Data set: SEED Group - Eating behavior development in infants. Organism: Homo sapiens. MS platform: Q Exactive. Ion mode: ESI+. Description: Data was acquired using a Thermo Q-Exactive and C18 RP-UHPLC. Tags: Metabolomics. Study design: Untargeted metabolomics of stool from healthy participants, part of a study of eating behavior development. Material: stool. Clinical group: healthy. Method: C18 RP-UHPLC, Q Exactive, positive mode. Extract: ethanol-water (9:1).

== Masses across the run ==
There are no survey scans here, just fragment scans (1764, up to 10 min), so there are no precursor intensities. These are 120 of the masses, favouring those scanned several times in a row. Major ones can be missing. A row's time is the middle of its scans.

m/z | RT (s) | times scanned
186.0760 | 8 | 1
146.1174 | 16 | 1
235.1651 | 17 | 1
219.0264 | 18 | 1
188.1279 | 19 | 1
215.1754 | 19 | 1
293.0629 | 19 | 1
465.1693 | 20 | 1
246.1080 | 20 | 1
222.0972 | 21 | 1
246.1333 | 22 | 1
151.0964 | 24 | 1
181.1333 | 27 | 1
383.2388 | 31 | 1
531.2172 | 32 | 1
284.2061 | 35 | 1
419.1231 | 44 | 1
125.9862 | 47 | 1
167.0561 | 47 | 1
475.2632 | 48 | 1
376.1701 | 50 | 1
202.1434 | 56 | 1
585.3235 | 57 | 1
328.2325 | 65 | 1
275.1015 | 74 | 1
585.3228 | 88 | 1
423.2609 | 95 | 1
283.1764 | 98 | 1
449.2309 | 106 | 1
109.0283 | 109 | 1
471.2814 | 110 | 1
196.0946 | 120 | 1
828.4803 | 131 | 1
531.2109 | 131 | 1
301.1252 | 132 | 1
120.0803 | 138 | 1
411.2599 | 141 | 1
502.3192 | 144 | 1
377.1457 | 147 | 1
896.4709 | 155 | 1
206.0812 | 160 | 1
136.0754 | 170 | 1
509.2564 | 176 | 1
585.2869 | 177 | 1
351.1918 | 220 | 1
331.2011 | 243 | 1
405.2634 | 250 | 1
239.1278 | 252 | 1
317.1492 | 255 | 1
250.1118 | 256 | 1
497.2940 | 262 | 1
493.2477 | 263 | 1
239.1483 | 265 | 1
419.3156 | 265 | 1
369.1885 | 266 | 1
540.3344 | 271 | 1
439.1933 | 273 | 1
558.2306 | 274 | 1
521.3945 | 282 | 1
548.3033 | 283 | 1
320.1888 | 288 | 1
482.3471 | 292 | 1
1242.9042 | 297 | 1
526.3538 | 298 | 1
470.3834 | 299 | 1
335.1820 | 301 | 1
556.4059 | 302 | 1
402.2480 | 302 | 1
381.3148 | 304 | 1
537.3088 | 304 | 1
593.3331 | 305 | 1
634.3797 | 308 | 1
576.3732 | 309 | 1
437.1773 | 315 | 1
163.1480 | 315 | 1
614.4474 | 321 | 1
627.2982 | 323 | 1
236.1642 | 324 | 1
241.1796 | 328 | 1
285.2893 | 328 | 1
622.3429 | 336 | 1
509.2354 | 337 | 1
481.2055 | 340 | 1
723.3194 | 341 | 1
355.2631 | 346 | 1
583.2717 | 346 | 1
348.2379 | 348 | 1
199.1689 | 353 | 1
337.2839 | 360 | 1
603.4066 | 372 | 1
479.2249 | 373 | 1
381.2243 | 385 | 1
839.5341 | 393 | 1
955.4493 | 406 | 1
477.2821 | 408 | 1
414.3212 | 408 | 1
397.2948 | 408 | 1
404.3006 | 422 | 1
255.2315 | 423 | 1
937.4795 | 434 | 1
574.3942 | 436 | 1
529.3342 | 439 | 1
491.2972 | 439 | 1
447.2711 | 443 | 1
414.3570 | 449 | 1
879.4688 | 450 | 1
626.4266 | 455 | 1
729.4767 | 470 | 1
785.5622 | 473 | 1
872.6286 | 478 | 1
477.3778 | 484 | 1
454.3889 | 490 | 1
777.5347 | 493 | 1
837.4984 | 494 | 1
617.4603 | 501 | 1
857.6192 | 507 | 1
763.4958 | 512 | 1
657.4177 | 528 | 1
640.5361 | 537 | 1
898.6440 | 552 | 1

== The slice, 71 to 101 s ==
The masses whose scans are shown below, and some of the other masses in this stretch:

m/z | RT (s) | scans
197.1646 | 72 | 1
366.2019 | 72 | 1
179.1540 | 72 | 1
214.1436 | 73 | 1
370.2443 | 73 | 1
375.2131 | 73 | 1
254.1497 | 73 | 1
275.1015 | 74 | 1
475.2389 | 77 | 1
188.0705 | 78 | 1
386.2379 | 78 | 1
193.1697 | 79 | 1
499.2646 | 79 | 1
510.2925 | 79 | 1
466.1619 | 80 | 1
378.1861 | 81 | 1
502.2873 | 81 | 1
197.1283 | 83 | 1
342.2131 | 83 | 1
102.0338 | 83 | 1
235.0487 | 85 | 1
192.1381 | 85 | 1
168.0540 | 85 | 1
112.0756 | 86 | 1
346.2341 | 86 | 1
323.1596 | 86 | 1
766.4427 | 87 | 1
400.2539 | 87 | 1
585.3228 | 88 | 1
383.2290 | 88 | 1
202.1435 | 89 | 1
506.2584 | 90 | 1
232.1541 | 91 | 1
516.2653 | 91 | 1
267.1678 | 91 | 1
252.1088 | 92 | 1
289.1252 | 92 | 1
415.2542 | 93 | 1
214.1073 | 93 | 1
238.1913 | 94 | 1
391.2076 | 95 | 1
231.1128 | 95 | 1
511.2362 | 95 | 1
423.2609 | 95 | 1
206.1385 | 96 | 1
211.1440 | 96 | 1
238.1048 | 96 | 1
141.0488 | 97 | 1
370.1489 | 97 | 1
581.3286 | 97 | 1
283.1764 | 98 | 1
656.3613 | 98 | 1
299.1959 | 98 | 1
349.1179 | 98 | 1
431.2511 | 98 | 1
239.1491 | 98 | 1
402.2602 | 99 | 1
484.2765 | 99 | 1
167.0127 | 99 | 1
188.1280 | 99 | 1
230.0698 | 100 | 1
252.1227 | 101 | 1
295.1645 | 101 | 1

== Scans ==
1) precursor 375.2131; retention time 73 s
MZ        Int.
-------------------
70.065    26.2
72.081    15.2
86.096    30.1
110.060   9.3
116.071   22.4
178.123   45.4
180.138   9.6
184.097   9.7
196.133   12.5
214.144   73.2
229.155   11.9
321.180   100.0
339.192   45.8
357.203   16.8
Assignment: Likely formula C17H30N2O7 ([M+H]+, ion C17H31N2O7+). Likely class: Carboxylic acids and derivatives.
Fragment ions:
  357.203: C17H29N2O6+ (loss of H2O)
  339.192: C17H27N2O5+ (loss of 2 H2O)
  321.180: C17H25N2O4+ (loss of 3 H2O)
  229.155: C11H21N2O3+
  214.144: C11H20NO3+
  196.133: C11H18NO2+
  184.097: C9H14NO3+
  180.138: C11H18NO+
  178.123: C11H16NO+
  116.071: C5H10NO2+
  110.060: C6H8NO+
  86.096: C5H12N+
  72.081: C4H10N+
  70.065: C4H8N+

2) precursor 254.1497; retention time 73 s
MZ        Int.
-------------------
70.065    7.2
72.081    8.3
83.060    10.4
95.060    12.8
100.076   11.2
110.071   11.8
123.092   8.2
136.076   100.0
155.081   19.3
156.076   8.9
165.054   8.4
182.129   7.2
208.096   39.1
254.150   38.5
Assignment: Likely formula C12H19N3O3 ([M+H]+, ion C12H20N3O3+). Likely class: Carboxylic acids and derivatives.
Fragment ions:
  254.150: precursor
  208.096: C11H14NO3+ (loss of CH6N2)
  182.129: C9H16N3O+ (loss of C3H4O2)
  165.054: C9H9O3+ (loss of C3H11N3)
  156.076: C6H10N3O2+ (loss of C6H10O)
  155.081: C7H11N2O2+ (loss of C5H9NO)
  136.076: C8H10NO+
  123.092: C7H11N2+
  110.071: C5H8N3+
  100.076: C5H10NO+
  95.060: C5H7N2+
  83.060: C4H7N2+
  72.081: C4H10N+
  70.065: C4H8N+

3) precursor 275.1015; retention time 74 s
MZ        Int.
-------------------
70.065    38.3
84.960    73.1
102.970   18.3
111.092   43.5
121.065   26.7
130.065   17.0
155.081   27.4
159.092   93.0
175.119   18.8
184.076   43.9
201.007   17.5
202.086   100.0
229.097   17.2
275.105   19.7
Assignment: Mass differences fit CH2O2 to 229.097. Small ions: 159.092 C10H11N2+, 155.081 C7H11N2O2+, 130.065 C9H8N+, 121.065 C8H9O+, 111.092 C6H11N2+, 70.065 C4H8N+. Commonly read as 159.092 (tryptophan immonium), 130.065 (indole methylene), 70.065 (proline immonium), though other structures fit.

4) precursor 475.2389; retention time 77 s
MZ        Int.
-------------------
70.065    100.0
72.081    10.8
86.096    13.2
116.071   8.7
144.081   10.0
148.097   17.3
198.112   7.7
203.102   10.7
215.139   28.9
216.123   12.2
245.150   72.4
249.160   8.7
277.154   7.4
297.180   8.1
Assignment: Likely formula C20H34N4O9 ([M+H]+, ion C20H35N4O9+). Likely class: Carboxylic acids and derivatives.
Fragment ions:
  297.180: C15H25N2O4+
  277.154: C15H21N2O3+
  249.160: C14H21N2O2+
  245.150: C11H21N2O4+
  216.123: C10H18NO4+
  215.139: C10H19N2O3+
  203.102: C8H15N2O4+
  198.112: C10H16NO3+
  148.097: C6H14NO3+
  144.081: C10H10N+
  116.071: C5H10NO2+
  86.096: C5H12N+
  72.081: C4H10N+
  70.065: C4H8N+

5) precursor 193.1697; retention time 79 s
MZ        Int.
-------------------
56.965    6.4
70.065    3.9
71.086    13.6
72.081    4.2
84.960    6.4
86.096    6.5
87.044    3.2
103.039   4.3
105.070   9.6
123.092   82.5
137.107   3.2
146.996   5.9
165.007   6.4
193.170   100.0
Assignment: Ion formula C12H21N2+; adduct and structure open.
Fragment ions:
  193.170: precursor
  123.092: C7H11N2+ (loss of C5H10)
  105.070: C8H9+ (loss of C4H12N2)
  86.096: C5H12N+
  72.081: C4H10N+
  71.086: C5H11+
  70.065: C4H8N+

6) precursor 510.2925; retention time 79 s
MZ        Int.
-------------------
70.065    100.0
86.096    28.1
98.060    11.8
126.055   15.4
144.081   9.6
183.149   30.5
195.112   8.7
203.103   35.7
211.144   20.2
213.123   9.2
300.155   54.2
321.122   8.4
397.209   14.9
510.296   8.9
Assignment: Likely formula C24H39N5O7 ([M+H]+, ion C24H40N5O7+).
Fragment ions:
  510.296: precursor
  397.209: C18H29N4O6+
  300.155: C13H22N3O5+
  213.123: C10H17N2O3+
  211.144: C11H19N2O2+
  203.103: C8H15N2O4+
  195.112: C10H15N2O2+
  183.149: C10H19N2O+
  144.081: C10H10N+
  126.055: C6H8NO2+
  98.060: C5H8NO+
  86.096: C5H12N+
  70.065: C4H8N+

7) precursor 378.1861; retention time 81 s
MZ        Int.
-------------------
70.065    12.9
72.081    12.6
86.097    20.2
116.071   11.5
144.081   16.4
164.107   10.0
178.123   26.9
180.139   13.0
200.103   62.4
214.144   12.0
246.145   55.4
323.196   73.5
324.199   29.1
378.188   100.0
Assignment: Mass differences fit C5H8O4 to 246.145. Small ions: 164.107 C10H14NO+, 144.081 C10H10N+, 116.071 C5H10NO2+, 86.097 C5H12N+, 72.081 C4H10N+, 70.065 C4H8N+. Commonly read as 86.097 (leucine or isoleucine immonium), 70.065 (proline immonium), though other structures fit.

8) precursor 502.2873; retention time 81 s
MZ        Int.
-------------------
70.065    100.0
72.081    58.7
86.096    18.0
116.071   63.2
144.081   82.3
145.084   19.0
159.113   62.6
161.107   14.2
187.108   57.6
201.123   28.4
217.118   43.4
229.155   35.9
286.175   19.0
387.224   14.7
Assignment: Tentatively CC(C)C(NC(=O)C(N)CO)C(=O)NC(C(=O)NC(C(=O)N1CCCC1C(=O)O)C(C)O)C(C)C or a related isomer (C22H39N5O8, [M+H]+).
Structure candidates for C22H39N5O8 [M+H]+, most likely first:
  CC(C)C(NC(=O)C(N)CO)C(=O)NC(C(=O)NC(C(=O)N1CCCC1C(=O)O)C(C)O)C(C)C: 0.15
  not listed: 0.85
Fragment ions:
  387.224: C17H31N4O6+
  286.175: C13H24N3O4+
  229.155: C11H21N2O3+
  217.118: C9H17N2O4+
  201.123: C9H17N2O3+
  187.108: C8H15N2O3+
  161.107: C10H13N2+
  159.113: C7H15N2O2+
  144.081: C10H10N+
  116.071: C5H10NO2+
  86.096: C5H12N+
  72.081: C4H10N+
  70.065: C4H8N+

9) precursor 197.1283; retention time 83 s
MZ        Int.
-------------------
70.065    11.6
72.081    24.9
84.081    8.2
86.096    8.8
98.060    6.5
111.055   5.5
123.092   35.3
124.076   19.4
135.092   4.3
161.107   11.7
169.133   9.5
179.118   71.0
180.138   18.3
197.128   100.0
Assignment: Ion formula C10H17N2O2+; adduct and structure open.
Fragment ions:
  197.128: precursor
  179.118: C10H15N2O+ (loss of H2O)
  169.133: C9H17N2O+ (loss of CO)
  161.107: C10H13N2+ (loss of 2 H2O)
  135.092: C8H11N2+ (loss of C2H6O2)
  124.076: C7H10NO+ (loss of C3H7NO)
  123.092: C7H11N2+ (loss of C3H6O2)
  111.055: C5H7N2O+ (loss of C5H10O)
  98.060: C5H8NO+ (loss of C5H9NO)
  86.096: C5H12N+
  84.081: C5H10N+
  72.081: C4H10N+
  70.065: C4H8N+

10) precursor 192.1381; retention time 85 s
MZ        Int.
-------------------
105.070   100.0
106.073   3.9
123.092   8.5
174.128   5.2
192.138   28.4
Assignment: Ion formula C12H18NO+; adduct and structure open.
Fragment ions:
  192.138: precursor
  174.128: C12H16N+ (loss of H2O)
  105.070: C8H9+ (loss of C4H9NO)

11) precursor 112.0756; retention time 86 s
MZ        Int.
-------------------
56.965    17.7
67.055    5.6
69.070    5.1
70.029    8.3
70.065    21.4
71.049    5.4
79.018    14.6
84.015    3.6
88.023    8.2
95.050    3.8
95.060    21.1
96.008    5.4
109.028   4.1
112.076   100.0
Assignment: Ion formula C6H10NO+; adduct and structure open.

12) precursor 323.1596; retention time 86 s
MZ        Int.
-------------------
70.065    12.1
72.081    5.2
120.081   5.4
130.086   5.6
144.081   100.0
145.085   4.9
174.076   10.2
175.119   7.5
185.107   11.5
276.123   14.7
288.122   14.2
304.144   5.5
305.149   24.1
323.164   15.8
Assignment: Likely formula C16H22N2O5 ([M+H]+, ion C16H23N2O5+).
Fragment ions:
  305.149: C16H21N2O4+ (loss of H2O)
  288.122: C16H18NO4+ (loss of H2O + NH3)
  276.123: C15H18NO4+ (loss of CH5NO)
  185.107: C12H13N2+
  174.076: C7H12NO4+
  144.081: C10H10N+
  130.086: C6H12NO2+
  120.081: C8H10N+
  72.081: C4H10N+
  70.065: C4H8N+

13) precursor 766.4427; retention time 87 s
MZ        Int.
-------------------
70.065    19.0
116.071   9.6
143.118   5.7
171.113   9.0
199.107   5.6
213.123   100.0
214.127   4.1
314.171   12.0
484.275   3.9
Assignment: Tentative composition C34H64N5O14+. This ion alone may not settle the call.
Fragment ions:
  314.171: C14H24N3O5+
  213.123: C10H17N2O3+
  199.107: C9H15N2O3+
  171.113: C8H15N2O2+
  143.118: C7H15N2O+
  116.071: C5H10NO2+
  70.065: C4H8N+

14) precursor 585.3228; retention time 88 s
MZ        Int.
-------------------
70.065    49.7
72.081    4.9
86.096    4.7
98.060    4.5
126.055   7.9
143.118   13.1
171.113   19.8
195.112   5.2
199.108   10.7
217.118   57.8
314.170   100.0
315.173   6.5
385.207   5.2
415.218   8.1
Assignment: Likely formula C26H44N6O9 ([M+H]+, ion C26H45N6O9+).
Fragment ions:
  415.218: C18H31N4O7+
  385.207: C17H29N4O6+
  314.170: C14H24N3O5+
  217.118: C9H17N2O4+
  199.108: C9H15N2O3+
  195.112: C10H15N2O2+
  171.113: C8H15N2O2+
  143.118: C7H15N2O+
  126.055: C6H8NO2+
  98.060: C5H8NO+
  86.096: C5H12N+
  72.081: C4H10N+
  70.065: C4H8N+

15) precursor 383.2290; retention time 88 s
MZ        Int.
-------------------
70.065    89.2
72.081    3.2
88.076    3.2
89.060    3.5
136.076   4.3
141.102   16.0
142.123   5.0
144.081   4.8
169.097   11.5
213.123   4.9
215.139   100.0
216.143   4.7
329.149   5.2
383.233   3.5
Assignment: Likely formula C18H30N4O5 ([M+H]+, ion C18H31N4O5+).
Structure candidates for C18H30N4O5 [M+H]+, most likely first:
  CC(NC(=O)C1CCCN1)C(=O)N1CCCC1C(=O)NC(C(=O)O)C(C)C (in silico): 0.21
  not listed: 0.79
Fragment ions:
  383.233: precursor
  215.139: C10H19N2O3+
  213.123: C10H17N2O3+
  169.097: C8H13N2O2+
  144.081: C10H10N+
  142.123: C8H16NO+
  141.102: C7H13N2O+
  136.076: C8H10NO+
  70.065: C4H8N+

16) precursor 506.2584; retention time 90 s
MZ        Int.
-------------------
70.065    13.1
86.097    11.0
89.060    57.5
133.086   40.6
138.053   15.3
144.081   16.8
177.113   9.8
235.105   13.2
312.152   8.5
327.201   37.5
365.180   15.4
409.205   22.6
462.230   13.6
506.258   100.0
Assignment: Likely formula C22H37N5O7 ([M+Na]+, ion C22H37N5NaO7+).
Fragment ions:
  506.258: precursor
  462.230: C20H33N5NaO6+ (loss of C2H4O)
  409.205: C17H30N4NaO6+ (loss of C5H7NO)
  365.180: C15H26N4NaO5+
  327.201: C13H28N4NaO4+
  235.105: C10H16N2NaO3+
  144.081: C10H10N+
  138.053: C5H9NNaO2+
  89.060: C4H9O2+
  86.097: C5H12N+
  70.065: C4H8N+

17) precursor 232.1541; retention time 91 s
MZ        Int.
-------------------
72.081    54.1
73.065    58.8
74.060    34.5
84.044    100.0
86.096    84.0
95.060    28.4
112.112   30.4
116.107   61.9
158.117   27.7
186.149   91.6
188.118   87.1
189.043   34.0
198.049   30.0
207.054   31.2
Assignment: Ion formula C11H22NO4+; adduct and structure open.
Fragment ions:
  186.149: C10H20NO2+ (loss of CH2O2)
  158.117: C8H16NO2+ (loss of C3H6O2)
  116.107: C6H14NO+
  112.112: C7H14N+
  86.096: C5H12N+
  84.044: C4H6NO+
  74.060: C3H8NO+
  73.065: C4H9O+
  72.081: C4H10N+

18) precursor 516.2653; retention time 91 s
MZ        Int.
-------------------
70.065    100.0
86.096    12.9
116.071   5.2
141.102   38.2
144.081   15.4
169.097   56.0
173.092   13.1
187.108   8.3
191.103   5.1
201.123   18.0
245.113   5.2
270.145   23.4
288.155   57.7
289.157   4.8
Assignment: Likely formula C22H37N5O9 ([M+H]+, ion C22H38N5O9+).
Structure candidates for C22H37N5O9 [M+H]+, most likely first:
  CC(C)CC(NC(=O)C(N)CC(=O)O)C(=O)N1CCCC1C(=O)NC(C)C(=O)NC(C(=O)O)C(C)O (in silico): 0.06
  CCC(C)C(NC(=O)C(N)CC(=O)O)C(=O)N1CCCC1C(=O)NC(C)C(=O)NC(C(=O)O)C(C)O (in silico): 0.05
  not listed: 0.89
Fragment ions:
  288.155: C12H22N3O5+
  270.145: C12H20N3O4+
  245.113: C10H17N2O5+
  201.123: C9H17N2O3+
  191.103: C7H15N2O4+
  187.108: C8H15N2O3+
  173.092: C7H13N2O3+
  169.097: C8H13N2O2+
  144.081: C10H10N+
  141.102: C7H13N2O+
  116.071: C5H10NO2+
  86.096: C5H12N+
  70.065: C4H8N+

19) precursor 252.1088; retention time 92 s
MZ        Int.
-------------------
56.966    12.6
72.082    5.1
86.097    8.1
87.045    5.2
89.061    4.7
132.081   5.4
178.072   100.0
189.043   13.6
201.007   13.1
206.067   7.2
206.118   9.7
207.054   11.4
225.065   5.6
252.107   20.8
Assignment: Likely formula C10H13N5O3 ([M+H]+, ion C10H14N5O3+).
Structure candidates for C10H13N5O3 [M+H]+, most likely first:
  CCOC(=O)C(C)Nc1nc2nc[nH]c2c(=O)[nH]1 (in silico): 0.15
  not listed: 0.85
Fragment ions:
  252.107: precursor
  206.067: C8H8N5O2+ (loss of C2H6O)
  178.072: C7H8N5O+ (loss of C3H6O2)
  89.061: C4H9O2+

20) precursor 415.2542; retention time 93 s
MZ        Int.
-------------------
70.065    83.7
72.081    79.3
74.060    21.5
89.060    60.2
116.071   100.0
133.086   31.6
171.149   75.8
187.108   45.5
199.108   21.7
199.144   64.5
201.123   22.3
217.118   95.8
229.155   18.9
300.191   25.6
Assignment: Likely formula C19H34N4O6 ([M+H]+, ion C19H35N4O6+).
Fragment ions:
  300.191: C14H26N3O4+
  229.155: C11H21N2O3+
  217.118: C9H17N2O4+
  201.123: C9H17N2O3+
  199.144: C10H19N2O2+
  199.108: C9H15N2O3+
  187.108: C8H15N2O3+
  171.149: C9H19N2O+
  116.071: C5H10NO2+
  89.060: C4H9O2+
  74.060: C3H8NO+
  72.081: C4H10N+
  70.065: C4H8N+

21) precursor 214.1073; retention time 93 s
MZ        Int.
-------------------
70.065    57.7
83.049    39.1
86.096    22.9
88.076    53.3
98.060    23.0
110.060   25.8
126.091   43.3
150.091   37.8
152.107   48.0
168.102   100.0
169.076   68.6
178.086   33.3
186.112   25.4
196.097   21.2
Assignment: Likely formula C10H15NO4 ([M+H]+, ion C10H16NO4+).
Fragment ions:
  196.097: C10H14NO3+ (loss of H2O)
  186.112: C9H16NO3+ (loss of CO)
  178.086: C10H12NO2+ (loss of 2 H2O)
  168.102: C9H14NO2+ (loss of CH2O2)
  152.107: C9H14NO+ (loss of CH2O3)
  150.091: C9H12NO+ (loss of CH2O2 + H2O)
  126.091: C7H12NO+ (loss of C3H4O3)
  110.060: C6H8NO+
  98.060: C5H8NO+
  88.076: C4H10NO+
  86.096: C5H12N+
  83.049: C5H7O+
  70.065: C4H8N+

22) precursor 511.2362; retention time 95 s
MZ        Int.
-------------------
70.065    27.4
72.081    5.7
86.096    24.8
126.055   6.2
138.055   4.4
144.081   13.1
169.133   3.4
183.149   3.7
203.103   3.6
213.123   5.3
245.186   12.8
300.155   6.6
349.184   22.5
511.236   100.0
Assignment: Mass differences fit C6H10O5 to 349.184. Small ions: 144.081 C10H10N+, 138.055 C7H8NO2+, 126.055 C6H8NO2+, 86.096 C5H12N+, 72.081 C4H10N+, 70.065 C4H8N+. Commonly read as 86.096 (leucine or isoleucine immonium), 70.065 (proline immonium), though other structures fit.

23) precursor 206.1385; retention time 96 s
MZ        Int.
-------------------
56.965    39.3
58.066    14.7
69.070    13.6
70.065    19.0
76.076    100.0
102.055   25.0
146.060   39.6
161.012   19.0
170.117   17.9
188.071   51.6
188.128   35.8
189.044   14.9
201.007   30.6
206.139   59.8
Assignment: Tentatively Dexpanthenol, CC(C)(CO)C(O)C(=O)NCCCO or a related isomer (C9H19NO4, [M+H]+).
Structure candidates for C9H19NO4 [M+H]+, most likely first:
  Dexpanthenol, CC(C)(CO)C(O)C(=O)NCCCO: 0.25
  not listed: 0.75
Fragment ions:
  206.139: precursor
  188.128: C9H18NO3+ (loss of H2O)
  170.117: C9H16NO2+ (loss of 2 H2O)
  102.055: C4H8NO2+
  76.076: C3H10NO+
  70.065: C4H8N+
  69.070: C5H9+
  58.066: C3H8N+

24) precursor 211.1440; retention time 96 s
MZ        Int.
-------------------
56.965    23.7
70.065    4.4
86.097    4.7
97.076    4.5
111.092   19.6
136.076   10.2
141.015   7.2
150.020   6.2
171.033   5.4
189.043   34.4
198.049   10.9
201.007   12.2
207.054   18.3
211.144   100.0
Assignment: Ion formula C11H19N2O2+; adduct and structure open.

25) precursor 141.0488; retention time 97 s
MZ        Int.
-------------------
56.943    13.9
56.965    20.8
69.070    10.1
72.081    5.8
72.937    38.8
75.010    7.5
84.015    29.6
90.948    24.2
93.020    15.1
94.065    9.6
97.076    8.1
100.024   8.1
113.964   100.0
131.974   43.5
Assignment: Small ions: 94.065 C6H8N+.

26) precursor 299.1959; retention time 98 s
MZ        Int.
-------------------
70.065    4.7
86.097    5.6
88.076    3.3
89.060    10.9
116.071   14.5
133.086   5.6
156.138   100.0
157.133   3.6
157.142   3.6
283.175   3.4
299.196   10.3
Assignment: Tentative composition C15H27N2O4+. Likely class: Carboxylic acids and derivatives.
Fragment ions:
  299.196: precursor
  156.138: C9H18NO+
  116.071: C5H10NO2+
  86.097: C5H12N+
  70.065: C4H8N+

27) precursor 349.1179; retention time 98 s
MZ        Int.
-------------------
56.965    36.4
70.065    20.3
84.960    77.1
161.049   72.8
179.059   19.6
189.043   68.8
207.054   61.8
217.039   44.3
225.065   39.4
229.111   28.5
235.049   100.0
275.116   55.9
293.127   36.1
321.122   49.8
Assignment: Probably not a sample metabolite as such: calcium adduct ion, CaC13H25O8+.

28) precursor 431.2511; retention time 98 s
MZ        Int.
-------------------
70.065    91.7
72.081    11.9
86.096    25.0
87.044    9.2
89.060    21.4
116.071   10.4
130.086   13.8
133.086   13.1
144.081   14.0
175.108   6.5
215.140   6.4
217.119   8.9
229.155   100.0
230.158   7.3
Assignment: Tentative composition C19H35N4O7+. This scan alone may not settle the call.
Fragment ions:
  229.155: C11H21N2O3+
  217.119: C9H17N2O4+
  215.140: C10H19N2O3+
  175.108: C7H15N2O3+
  144.081: C10H10N+
  130.086: C6H12NO2+
  116.071: C5H10NO2+
  89.060: C4H9O2+
  87.044: C4H7O2+
  86.096: C5H12N+
  72.081: C4H10N+
  70.065: C4H8N+

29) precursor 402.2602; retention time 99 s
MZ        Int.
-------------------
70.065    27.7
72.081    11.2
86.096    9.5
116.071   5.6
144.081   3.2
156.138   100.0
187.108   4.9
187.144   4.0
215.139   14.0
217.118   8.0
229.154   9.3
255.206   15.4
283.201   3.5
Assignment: Small ions: 156.138 C9H18NO+, 116.071 C5H10NO2+, 86.096 C5H12N+, 72.081 C4H10N+, 70.065 C4H8N+. Commonly read as 70.065 (proline immonium), though other structures fit. Tentative formulas, best first: C19H36N3O6+ 0.24.

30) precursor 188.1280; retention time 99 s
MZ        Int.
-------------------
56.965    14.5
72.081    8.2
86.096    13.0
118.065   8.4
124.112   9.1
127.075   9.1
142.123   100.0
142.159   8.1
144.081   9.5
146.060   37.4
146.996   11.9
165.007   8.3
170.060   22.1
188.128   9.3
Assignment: Likely formula C9H17NO3 ([M+H]+, ion C9H18NO3+).
Fragment ions:
  188.128: precursor
  142.123: C8H16NO+ (loss of CH2O2)
  127.075: C7H11O2+ (loss of C2H7NO)
  124.112: C8H14N+ (loss of CH2O2 + H2O)
  118.065: C8H8N+
  86.096: C5H12N+
  72.081: C4H10N+

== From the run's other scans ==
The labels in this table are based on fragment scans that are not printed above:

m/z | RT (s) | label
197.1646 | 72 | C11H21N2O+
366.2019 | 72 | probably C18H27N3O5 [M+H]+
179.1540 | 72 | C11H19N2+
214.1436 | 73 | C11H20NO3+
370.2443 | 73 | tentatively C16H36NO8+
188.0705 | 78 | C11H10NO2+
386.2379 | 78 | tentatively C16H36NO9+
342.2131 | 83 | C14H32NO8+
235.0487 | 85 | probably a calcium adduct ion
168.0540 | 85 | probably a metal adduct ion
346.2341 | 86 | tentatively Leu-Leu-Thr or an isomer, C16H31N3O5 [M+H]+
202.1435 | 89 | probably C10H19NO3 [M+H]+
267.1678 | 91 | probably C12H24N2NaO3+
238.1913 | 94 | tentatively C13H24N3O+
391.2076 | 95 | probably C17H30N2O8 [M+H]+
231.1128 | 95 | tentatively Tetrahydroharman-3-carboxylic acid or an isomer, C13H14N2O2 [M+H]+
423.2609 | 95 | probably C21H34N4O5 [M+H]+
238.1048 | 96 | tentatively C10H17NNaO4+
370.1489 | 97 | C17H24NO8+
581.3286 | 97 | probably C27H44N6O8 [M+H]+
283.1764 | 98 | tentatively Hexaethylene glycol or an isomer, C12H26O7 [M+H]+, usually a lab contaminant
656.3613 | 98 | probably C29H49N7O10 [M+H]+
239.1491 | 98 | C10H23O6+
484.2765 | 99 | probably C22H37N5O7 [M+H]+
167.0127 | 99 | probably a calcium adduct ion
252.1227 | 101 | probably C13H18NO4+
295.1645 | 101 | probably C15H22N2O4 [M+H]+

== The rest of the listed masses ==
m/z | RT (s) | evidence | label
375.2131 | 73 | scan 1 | probably C17H30N2O7 [M+H]+
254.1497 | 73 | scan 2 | probably C12H19N3O3 [M+H]+
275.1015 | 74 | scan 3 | not assigned
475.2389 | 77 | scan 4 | probably C20H34N4O9 [M+H]+
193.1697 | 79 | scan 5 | C12H21N2+
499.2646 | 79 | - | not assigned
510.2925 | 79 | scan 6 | probably C24H39N5O7 [M+H]+
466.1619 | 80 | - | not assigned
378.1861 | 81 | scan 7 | not assigned
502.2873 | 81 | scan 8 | tentatively CC(C)C(NC(=O)C(N)CO)C(=O)NC(C(=O)NC(C(=O)N1CCCC1C(=O)O)C(C)O)C(C)C or an isomer, C22H39N5O8 [M+H]+
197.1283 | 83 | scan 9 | C10H17N2O2+
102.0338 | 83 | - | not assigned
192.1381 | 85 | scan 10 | C12H18NO+
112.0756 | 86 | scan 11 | probably C6H10NO+
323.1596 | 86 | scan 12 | probably C16H22N2O5 [M+H]+
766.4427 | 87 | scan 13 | tentatively C34H64N5O14+
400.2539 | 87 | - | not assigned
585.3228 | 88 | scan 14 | probably C26H44N6O9 [M+H]+
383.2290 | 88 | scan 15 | probably C18H30N4O5 [M+H]+
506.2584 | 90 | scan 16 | probably C22H37N5O7 [M+Na]+
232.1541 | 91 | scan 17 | C11H22NO4+
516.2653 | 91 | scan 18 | probably C22H37N5O9 [M+H]+
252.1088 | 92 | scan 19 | probably C10H13N5O3 [M+H]+
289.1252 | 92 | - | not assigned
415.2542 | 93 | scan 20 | probably C19H34N4O6 [M+H]+
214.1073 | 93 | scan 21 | probably C10H15NO4 [M+H]+
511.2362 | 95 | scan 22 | not assigned
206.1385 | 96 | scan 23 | tentatively Dexpanthenol or an isomer, C9H19NO4 [M+H]+
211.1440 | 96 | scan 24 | probably C11H19N2O2+
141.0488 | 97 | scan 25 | not assigned
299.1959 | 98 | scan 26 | tentatively C15H27N2O4+
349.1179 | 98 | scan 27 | probably a calcium adduct ion
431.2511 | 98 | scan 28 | tentatively C19H35N4O7+
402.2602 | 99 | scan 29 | not assigned
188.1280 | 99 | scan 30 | probably C9H17NO3 [M+H]+
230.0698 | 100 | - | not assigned